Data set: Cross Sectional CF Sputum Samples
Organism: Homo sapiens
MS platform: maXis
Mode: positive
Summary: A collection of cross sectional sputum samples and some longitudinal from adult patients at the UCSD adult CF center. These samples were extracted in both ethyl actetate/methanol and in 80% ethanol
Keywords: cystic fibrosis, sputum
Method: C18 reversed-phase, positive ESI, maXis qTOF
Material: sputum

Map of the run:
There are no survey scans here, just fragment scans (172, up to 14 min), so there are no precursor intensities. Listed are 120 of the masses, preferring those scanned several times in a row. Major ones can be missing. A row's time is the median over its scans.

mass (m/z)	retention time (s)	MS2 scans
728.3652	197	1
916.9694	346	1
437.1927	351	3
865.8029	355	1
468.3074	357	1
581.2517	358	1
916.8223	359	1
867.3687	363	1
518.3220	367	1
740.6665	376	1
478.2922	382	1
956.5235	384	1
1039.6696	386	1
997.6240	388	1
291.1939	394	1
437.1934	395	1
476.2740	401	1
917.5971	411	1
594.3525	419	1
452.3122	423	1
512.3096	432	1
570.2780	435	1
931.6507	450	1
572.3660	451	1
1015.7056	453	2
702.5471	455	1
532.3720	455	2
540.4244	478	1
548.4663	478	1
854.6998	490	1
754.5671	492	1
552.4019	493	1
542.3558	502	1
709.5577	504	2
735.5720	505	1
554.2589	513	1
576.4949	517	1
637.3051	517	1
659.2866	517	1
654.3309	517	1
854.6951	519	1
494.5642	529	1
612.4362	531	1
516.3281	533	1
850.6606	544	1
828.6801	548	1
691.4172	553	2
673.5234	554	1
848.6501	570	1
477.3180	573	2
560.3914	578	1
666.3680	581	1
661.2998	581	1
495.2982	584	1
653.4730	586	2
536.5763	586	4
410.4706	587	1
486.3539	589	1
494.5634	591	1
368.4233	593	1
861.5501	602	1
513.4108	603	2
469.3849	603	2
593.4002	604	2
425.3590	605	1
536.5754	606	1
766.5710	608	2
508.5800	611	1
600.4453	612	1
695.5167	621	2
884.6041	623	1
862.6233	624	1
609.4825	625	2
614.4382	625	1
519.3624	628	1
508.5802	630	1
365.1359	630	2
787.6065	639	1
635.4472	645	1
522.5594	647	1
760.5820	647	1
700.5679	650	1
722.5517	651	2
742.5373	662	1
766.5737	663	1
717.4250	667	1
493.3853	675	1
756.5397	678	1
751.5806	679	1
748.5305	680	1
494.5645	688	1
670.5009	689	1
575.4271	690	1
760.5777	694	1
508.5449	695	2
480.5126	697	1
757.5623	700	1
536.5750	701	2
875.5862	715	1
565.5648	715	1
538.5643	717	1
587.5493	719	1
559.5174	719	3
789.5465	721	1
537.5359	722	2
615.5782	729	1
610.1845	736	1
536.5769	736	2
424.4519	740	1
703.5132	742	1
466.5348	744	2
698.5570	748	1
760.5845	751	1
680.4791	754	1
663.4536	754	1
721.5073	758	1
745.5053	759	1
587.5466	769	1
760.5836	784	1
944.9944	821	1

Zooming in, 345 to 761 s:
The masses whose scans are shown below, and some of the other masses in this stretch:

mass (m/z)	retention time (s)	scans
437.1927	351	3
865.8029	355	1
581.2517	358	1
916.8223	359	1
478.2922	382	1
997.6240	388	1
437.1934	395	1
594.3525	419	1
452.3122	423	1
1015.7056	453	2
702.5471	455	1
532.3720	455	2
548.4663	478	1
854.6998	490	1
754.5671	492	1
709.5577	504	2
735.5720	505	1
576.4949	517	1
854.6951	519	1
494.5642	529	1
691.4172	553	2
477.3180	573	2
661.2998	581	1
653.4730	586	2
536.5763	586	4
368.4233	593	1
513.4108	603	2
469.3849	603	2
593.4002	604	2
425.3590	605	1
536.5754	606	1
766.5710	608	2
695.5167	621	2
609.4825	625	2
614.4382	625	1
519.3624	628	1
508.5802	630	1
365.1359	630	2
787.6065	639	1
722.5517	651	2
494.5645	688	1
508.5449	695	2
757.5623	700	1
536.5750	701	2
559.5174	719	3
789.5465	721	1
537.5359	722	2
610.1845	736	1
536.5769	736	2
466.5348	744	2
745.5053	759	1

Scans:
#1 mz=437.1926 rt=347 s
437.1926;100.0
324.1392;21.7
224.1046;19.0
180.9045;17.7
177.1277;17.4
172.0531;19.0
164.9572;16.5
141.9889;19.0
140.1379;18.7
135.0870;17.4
Best ion formula, uncertain: C24H30NaO6+. This scan alone may not settle the call. Much of the strong signal is not assigned to this ion.

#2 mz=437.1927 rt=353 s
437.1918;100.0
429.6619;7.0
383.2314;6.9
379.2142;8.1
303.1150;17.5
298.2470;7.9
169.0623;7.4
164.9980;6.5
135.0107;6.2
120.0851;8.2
Best ion formula, uncertain: C24H30NaO6+. This scan alone may not settle the call.

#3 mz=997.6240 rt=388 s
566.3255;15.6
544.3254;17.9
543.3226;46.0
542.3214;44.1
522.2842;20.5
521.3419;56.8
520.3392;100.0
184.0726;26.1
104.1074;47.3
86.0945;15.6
Small ions: 104.1074 C5H14NO+.

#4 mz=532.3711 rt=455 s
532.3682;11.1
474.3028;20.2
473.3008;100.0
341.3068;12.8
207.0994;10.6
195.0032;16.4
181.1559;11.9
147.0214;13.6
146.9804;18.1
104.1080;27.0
A weak lead: LPC O-18:0, C26H56NO6P, [M+Na]+.
Peak assignments:
m/z 532.3682 C26H56NNaO6P+ precursor
m/z 473.3008 C23H47NaO6P+
m/z 341.3068 C21H41O3+
m/z 195.0032 C3H9NaO6P+
m/z 181.1559 C10H22NaO+
m/z 104.1080 C5H14NO+

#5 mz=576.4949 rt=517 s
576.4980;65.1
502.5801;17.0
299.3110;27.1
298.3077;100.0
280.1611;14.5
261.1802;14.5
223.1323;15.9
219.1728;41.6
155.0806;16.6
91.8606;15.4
Unknown.

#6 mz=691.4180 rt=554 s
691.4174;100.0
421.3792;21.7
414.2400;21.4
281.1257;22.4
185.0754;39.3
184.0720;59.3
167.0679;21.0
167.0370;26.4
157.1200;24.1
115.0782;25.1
No confident match or formula.

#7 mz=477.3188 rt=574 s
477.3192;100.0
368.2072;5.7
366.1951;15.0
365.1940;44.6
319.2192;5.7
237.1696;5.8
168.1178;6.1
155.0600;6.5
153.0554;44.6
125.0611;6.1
Small ions: 153.0554 C8H9O3+.

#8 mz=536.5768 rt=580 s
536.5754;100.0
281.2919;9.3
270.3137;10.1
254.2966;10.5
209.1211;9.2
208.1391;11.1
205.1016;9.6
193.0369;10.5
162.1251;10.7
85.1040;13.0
Best ion formula, uncertain: C36H74NO+. This scan alone may not settle the call.

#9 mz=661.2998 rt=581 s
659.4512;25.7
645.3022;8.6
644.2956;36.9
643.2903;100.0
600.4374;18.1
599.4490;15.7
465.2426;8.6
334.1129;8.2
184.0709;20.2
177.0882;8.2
Candidate ion formulas, none certain: C37H42N4NaO6+ 0.12. Mass differences fit H2O to 643.2903.

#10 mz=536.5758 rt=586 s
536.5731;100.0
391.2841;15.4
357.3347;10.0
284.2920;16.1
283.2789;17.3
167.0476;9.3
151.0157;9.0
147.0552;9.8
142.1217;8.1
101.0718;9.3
Best ion formula, uncertain: C36H74NO+. This scan alone may not settle the call.

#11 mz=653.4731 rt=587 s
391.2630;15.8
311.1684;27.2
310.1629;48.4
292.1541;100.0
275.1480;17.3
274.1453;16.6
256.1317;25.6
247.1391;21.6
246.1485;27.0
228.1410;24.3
Best ion formula, uncertain: C36H65N2O8+. This scan alone may not settle the call.
Peak assignments:
m/z 311.1684 C13H27O8+
m/z 292.1541 C16H22NO4+
m/z 275.1480 C13H23O6+
m/z 274.1453 C16H20NO3+
m/z 256.1317 C16H18NO2+
m/z 246.1485 C15H20NO2+

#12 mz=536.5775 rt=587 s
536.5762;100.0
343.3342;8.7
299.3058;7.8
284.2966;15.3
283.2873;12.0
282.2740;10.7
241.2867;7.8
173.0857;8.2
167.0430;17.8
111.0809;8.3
Best ion formula, uncertain: C36H74NO+. This scan alone may not settle the call.

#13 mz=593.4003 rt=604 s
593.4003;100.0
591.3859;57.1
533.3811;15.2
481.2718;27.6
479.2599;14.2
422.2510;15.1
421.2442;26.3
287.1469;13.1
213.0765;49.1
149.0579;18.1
Mass differences fit C2H4O2 to 533.3811.

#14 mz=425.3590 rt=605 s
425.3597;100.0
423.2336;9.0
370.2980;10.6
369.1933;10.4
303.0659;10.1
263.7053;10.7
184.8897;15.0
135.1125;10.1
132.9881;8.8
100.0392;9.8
Small ions: 135.1125 C5H15N2O2+, 100.0392 C4H6NO2+.

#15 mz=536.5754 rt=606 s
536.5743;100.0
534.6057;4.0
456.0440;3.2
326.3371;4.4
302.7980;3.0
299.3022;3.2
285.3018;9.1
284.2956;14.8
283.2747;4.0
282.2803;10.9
Likely formula C36H73NO ([M+H]+, ion C36H74NO+).

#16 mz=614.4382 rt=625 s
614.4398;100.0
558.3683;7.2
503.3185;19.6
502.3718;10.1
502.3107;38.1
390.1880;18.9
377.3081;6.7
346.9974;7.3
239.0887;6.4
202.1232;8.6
Unassigned.

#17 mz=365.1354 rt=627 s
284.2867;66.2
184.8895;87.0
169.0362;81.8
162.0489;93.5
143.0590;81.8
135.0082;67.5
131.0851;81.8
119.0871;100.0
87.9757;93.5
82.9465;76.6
Best ion formula, uncertain: C22H21O5+. Possibly formed in the source. Much of the strong signal is not assigned to this ion.

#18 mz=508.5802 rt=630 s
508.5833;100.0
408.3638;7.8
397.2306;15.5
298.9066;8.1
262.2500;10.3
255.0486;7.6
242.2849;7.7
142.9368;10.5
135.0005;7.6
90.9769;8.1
Best ion formula, uncertain: C35H74N+.

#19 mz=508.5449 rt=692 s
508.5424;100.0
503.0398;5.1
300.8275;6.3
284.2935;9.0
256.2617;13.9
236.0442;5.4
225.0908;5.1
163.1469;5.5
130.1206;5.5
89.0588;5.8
Best ion formula, uncertain: C34H70NO+.

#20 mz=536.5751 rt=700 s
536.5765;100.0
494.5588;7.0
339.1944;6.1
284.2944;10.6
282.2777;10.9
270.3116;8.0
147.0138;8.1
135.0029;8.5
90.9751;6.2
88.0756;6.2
Best ion formula, uncertain: C36H74NO+. This scan alone may not settle the call.

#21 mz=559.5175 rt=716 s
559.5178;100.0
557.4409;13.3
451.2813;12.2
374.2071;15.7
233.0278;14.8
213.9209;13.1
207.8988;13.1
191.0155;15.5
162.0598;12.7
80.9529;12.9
Best ion formula, uncertain: C34H68N2NaO2+. This ion alone may not settle the call. Much of the strong signal is not assigned to this ion.

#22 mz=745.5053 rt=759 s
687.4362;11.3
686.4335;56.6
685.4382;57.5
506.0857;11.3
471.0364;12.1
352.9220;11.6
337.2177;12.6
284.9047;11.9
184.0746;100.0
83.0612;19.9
Mass differences fit C3H9N to 686.4335. Small ions: 83.0612 C4H7N2+.

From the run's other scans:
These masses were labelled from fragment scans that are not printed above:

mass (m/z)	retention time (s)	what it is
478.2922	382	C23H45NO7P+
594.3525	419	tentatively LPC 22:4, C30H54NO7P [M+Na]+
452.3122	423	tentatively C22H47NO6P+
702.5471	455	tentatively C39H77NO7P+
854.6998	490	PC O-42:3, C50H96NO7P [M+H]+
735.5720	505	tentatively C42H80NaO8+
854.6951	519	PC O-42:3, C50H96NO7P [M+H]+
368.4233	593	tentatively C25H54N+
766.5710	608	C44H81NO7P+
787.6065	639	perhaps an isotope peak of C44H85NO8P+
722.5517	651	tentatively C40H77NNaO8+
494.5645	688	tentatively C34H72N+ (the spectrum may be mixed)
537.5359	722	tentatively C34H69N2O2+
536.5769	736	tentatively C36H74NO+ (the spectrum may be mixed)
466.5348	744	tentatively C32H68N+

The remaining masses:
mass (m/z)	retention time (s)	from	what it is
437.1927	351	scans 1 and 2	tentatively C24H30NaO6+ (the spectrum may be mixed)
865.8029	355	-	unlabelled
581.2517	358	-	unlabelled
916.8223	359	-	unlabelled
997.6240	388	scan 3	unlabelled
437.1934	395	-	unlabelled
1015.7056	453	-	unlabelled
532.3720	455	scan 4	tentatively LPC O-18:0, C26H56NO6P [M+Na]+
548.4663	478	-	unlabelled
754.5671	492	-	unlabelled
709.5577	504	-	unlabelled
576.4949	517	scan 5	unlabelled
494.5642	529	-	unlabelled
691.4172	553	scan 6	unlabelled
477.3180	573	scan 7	unlabelled
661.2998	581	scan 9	unlabelled
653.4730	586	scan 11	tentatively C36H65N2O8+
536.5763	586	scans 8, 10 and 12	tentatively C36H74NO+
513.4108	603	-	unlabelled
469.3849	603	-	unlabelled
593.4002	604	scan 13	unlabelled
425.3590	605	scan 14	unlabelled
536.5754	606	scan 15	probably C36H73NO [M+H]+
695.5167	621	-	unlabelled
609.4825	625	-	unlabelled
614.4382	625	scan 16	unlabelled
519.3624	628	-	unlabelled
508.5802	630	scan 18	tentatively C35H74N+
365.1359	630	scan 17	tentatively C22H21O5+ (the spectrum may be mixed)
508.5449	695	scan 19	tentatively C34H70NO+
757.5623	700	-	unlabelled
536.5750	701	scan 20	tentatively C36H74NO+
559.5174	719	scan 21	tentatively C34H68N2NaO2+ (the spectrum may be mixed)
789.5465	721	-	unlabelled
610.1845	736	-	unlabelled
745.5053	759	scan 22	unlabelled